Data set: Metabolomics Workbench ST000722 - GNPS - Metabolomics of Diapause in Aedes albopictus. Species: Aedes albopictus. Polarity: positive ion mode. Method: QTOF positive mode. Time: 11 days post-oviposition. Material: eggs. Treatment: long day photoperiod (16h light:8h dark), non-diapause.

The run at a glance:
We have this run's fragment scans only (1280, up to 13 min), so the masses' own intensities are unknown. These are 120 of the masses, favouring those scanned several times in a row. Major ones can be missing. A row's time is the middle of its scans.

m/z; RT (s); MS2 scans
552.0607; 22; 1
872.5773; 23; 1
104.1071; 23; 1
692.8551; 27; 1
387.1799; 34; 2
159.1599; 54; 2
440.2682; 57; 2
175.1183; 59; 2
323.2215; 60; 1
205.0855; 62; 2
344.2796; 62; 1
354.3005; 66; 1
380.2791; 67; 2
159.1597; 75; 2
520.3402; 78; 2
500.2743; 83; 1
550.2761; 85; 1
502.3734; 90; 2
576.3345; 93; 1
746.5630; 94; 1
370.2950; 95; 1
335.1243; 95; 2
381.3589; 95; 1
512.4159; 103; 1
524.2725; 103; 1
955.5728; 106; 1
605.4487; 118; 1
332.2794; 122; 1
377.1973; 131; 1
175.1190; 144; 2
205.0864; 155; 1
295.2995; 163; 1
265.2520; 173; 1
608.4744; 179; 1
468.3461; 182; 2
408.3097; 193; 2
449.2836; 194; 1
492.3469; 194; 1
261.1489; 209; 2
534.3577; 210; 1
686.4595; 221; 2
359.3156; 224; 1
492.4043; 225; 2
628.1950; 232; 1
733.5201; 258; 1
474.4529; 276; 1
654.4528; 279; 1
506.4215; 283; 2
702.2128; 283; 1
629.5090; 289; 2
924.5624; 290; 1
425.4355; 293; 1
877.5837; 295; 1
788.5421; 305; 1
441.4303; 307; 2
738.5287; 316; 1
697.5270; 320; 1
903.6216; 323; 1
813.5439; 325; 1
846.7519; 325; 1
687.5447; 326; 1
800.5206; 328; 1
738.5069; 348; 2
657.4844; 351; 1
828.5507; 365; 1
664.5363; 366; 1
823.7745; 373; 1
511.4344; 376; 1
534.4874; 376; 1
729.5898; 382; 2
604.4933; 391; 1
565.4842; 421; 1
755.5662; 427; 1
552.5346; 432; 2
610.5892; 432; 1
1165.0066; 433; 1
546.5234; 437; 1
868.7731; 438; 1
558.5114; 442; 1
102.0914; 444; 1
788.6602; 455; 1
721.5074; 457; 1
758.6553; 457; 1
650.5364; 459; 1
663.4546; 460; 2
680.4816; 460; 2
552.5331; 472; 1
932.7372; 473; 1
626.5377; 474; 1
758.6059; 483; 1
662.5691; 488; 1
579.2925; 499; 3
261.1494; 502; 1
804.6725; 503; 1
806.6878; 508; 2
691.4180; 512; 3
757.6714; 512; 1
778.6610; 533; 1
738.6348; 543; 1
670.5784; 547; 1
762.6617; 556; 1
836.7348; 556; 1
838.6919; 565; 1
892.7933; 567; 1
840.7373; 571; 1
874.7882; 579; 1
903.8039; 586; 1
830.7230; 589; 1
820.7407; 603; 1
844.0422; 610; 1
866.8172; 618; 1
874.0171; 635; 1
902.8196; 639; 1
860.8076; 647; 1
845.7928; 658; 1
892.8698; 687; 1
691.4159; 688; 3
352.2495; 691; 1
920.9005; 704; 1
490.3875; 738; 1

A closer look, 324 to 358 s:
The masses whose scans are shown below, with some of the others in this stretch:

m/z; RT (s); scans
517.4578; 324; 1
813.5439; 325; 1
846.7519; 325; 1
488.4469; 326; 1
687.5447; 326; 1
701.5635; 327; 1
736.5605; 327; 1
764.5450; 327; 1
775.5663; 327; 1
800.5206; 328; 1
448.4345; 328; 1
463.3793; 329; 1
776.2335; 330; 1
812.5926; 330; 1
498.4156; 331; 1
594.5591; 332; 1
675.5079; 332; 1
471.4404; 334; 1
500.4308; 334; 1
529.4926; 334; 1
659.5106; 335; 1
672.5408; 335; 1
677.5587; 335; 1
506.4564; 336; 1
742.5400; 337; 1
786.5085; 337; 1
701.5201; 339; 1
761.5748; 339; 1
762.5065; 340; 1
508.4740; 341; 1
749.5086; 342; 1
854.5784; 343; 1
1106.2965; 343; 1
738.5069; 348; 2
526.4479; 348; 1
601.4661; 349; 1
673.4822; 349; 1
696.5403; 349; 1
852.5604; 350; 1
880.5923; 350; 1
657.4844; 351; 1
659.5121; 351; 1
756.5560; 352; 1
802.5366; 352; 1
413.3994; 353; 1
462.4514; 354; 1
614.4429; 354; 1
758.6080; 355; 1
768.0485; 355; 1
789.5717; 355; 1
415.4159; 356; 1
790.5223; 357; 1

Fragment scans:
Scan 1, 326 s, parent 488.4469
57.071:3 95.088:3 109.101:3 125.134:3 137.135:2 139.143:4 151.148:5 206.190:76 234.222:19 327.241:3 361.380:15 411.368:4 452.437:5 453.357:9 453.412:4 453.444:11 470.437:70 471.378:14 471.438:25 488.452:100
Mass differences fit H2O to 470.437. By mass alone: 151.148 C11H19+.

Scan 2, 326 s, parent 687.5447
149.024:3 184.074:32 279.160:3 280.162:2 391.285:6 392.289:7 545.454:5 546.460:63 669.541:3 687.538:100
[M+H]+ of SM 33:2;O2, C38H75N2O6P (rule-based lipid annotation). Sum composition; the individual chains are not resolved.
Fragment ions: 149.024 = C8H5O3+; 184.074 = C5H15NO4P+; 687.538 = C38H76N2O6P+ precursor

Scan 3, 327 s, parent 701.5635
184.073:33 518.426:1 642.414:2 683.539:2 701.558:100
Level 3: SM 34:2;O2 | C39H77N2O6P | [M+H]+.
Fragment ions: 184.073 = C5H15NO4P+; 701.558 = C39H78N2O6P+ precursor

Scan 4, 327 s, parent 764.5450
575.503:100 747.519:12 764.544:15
Likely formula C40H75O10P ([M+NH4]+, ion C40H79NO10P+). Class: Glycerophospholipids.
Fragment ions: 575.503 = C37H67O4+; 747.519 = C40H76O10P+ (NH3 lost); 764.544 = C40H79NO10P+ precursor

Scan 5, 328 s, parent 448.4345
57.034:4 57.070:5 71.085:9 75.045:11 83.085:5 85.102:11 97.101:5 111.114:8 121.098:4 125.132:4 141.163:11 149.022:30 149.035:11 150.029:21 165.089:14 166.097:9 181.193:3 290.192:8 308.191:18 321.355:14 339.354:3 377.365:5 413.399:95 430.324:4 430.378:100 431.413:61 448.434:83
Mass differences fit H2O + NH3 to 413.399. By mass alone: 141.163 C10H21+, 85.102 C6H13+, 83.085 C6H11+, 75.045 C3H7O2+, 71.085 C5H11+.

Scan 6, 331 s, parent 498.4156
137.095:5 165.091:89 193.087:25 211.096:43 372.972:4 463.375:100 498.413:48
Likely formula C29H52O5 ([M+NH4]+, ion C29H56NO5+).
Fragment ions: 137.095 = C9H13O+; 165.091 = C10H13O2+; 193.087 = C11H13O3+; 211.096 = C11H15O4+; 463.375 = C29H51O4+ (H2O + NH3 lost); 498.413 = C29H56NO5+ precursor

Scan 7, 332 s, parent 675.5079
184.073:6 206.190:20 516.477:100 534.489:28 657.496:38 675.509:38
Ion formula C36H72N2O7P+; adduct and structure open. Class: Organic phosphoric acids and derivatives.
Fragment ions: 184.073 = C5H15NO4P+; 206.190 = C14H24N+; 516.477 = C34H62NO2+; 534.489 = C34H64NO3+; 657.496 = C36H70N2O6P+ (H2O lost); 675.509 = C36H72N2O7P+ precursor

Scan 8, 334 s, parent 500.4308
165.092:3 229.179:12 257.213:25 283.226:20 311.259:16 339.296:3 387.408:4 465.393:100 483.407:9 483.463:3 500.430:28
Ion formula C29H58NO5+; adduct and structure open. Class: Glycerolipids.
Fragment ions: 229.179 = C13H25O3+; 257.213 = C18H27N+•; 283.226 = C17H31O3+; 311.259 = C19H35O3+; 465.393 = C29H53O4+ (H2O + NH3 lost); 483.407 = C29H55O5+ (NH3 lost); 500.430 = C29H58NO5+ precursor

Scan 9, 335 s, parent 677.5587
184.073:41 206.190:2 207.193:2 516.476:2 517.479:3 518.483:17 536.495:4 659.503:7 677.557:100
SM 32:0;O2, C37H77N2O6P, [M+H]+; sphingomyelin by its class-specific fragments.
Fragment ions: 184.073 = C5H15NO4P+; 206.190 = C14H24N+; 516.476 = C34H62NO2+; 677.557 = C37H78N2O6P+ precursor

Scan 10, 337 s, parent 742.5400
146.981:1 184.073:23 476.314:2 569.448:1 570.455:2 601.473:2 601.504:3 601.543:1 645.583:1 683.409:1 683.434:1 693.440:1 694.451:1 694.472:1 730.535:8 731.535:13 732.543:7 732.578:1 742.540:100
Likely formula C41H76NO8P ([M+H]+, ion C41H77NO8P+).
Fragment ions: 184.073 = C5H15NO4P+; 476.314 = C24H47NO6P+; 601.473 = C38H66O3P+; 742.540 = C41H77NO8P+ precursor

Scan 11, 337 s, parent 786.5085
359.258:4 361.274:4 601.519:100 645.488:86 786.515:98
Comes out with scan 10, and together they fit one molecule, C41H76NO8P, as [M+H]+ there and [M+2Na-H]+ here. Without that clue: Fragments are those of a phosphatidylethanolamine. Mass fits PE 40:9, C45H72NO8P, as [M+H]+.
Fragment ions: 359.258 = C23H35O3+; 361.274 = C23H37O3+; 601.519 = C39H69O4+; 645.488 = C43H65O4+; 786.515 = C45H73NO8P+ precursor

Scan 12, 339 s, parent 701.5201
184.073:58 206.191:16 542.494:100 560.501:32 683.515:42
Ion formula probably C38H74N2O7P+.
Fragment ions: 184.073 = C5H15NO4P+; 206.191 = C14H24N+; 542.494 = C36H64NO2+; 683.515 = C38H72N2O6P+ (H2O lost)

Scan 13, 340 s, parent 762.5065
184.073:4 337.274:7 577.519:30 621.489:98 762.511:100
Fragments are those of a phosphatidylethanolamine. Mass fits PE 38:7, C43H72NO8P, as [M+H]+.
Fragment ions: 337.274 = C21H37O3+; 577.519 = C37H69O4+; 621.489 = C41H65O4+; 762.511 = C43H73NO8P+ precursor

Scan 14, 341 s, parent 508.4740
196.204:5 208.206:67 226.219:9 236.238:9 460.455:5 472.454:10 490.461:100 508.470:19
Likely formula C32H61NO3 ([M+H]+, ion C32H62NO3+).
Fragment ions: 196.204 = C13H26N+; 208.206 = C14H26N+; 236.238 = C16H30N+; 472.454 = C32H58NO+ (2 H2O lost); 490.461 = C32H60NO2+ (H2O lost); 508.470 = C32H62NO3+ precursor

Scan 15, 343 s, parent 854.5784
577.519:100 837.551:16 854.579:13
Likely formula C43H81O13P ([M+NH4]+, ion C43H85NO13P+). Class: Glycerophospholipids.
Fragment ions: 577.519 = C37H69O4+; 837.551 = C43H82O13P+ (NH3 lost); 854.579 = C43H85NO13P+ precursor

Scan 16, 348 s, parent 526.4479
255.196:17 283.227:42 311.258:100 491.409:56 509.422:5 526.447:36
[M+NH4]+ of DG 28:2, C31H56O5 (rule-based lipid annotation).
Fragment ions: 255.196 = C15H27O3+; 283.227 = C17H31O3+; 311.258 = C19H35O3+; 491.409 = C31H55O4+ (H2O + NH3 lost); 509.422 = C31H57O5+ (NH3 lost); 526.447 = C31H60NO5+ precursor

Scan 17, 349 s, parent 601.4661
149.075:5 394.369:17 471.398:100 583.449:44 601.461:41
Likely formula C33H64N2O5S ([M+H]+, ion C33H65N2O5S+).
Fragment ions: 149.075 = C5H13N2OS+; 394.369 = C25H48NO2+; 471.398 = C27H55N2O2S+; 583.449 = C33H63N2O4S+ (H2O lost); 601.461 = C33H65N2O5S+ precursor
Chance of each structure for C33H64N2O5S [M+H]+: CCCCCCCCCCCCCCCCCCCCCC(=O)SCCNC(=O)CCNC(=O)C(O)C(C)(C)CO (in silico) (0.19); not listed (0.81)

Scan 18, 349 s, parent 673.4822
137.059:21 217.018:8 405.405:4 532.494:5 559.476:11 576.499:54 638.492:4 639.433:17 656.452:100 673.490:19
Mass differences fit NH3 to 656.452. Tentative formulas, best first: C34H70N2NaO7S+ 0.09.

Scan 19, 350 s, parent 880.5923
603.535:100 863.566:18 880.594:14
Likely formula C45H83O13P ([M+NH4]+, ion C45H87NO13P+).
Fragment ions: 603.535 = C39H71O4+; 863.566 = C45H84O13P+ (NH3 lost); 880.594 = C45H87NO13P+ precursor

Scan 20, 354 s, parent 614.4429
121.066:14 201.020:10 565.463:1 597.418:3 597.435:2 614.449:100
Mass differences fit NH3 to 597.418. Tentative formulas, best first: C37H60NO6+ 0.62. Top candidate: [M+NH4]+ of C37H56O6. Under C37H60NO6+: fragments: 597.418 C37H57O6+, 121.066 C8H9O+.

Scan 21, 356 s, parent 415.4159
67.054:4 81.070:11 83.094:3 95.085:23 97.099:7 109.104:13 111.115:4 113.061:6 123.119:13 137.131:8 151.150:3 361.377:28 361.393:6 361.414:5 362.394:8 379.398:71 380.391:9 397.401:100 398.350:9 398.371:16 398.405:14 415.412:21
Ion formula probably C26H55O3+. Another ion of the same compound would help confirm this.

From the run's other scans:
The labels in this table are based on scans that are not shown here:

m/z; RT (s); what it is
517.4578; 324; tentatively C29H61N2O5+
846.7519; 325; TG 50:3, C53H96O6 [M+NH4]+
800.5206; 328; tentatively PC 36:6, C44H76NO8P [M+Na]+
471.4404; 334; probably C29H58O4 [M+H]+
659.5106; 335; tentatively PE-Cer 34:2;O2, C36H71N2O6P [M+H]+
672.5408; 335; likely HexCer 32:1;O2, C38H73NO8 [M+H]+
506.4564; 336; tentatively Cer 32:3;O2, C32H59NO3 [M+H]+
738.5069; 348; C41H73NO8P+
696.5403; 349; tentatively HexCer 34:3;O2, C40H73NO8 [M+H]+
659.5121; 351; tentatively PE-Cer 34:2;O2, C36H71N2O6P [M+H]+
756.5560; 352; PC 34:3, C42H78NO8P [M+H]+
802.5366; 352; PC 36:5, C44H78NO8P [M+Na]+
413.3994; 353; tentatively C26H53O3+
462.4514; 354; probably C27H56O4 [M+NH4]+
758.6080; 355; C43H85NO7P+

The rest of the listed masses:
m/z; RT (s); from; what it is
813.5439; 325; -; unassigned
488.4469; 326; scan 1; unassigned
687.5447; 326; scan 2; SM 33:2;O2, C38H75N2O6P [M+H]+
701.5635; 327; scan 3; SM 34:2;O2, C39H77N2O6P [M+H]+
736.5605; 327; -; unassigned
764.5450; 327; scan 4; probably C40H75O10P [M+NH4]+
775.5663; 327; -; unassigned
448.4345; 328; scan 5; unassigned
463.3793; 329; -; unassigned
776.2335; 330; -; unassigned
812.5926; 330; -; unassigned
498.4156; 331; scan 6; probably C29H52O5 [M+NH4]+
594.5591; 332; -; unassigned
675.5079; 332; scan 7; C36H72N2O7P+
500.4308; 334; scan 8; C29H58NO5+
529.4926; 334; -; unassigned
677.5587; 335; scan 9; SM 32:0;O2, C37H77N2O6P [M+H]+
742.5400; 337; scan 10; probably C41H76NO8P [M+H]+
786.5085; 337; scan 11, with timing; PE 40:9, C45H72NO8P [M+H]+, though it may just be [M+2Na-H]+ of the molecule that gives 742.5400 (C41H76NO8P)
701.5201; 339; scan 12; tentatively C38H74N2O7P+
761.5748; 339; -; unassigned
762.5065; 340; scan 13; PE 38:7, C43H72NO8P [M+H]+
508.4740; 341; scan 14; probably C32H61NO3 [M+H]+
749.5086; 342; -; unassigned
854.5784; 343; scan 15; probably C43H81O13P [M+NH4]+
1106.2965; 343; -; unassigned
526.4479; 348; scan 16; DG 28:2, C31H56O5 [M+NH4]+
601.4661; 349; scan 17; probably C33H64N2O5S [M+H]+
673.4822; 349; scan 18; unassigned
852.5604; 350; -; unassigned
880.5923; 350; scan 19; probably C45H83O13P [M+NH4]+
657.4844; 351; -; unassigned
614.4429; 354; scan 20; unassigned
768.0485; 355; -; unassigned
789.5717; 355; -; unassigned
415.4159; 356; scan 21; tentatively C26H55O3+
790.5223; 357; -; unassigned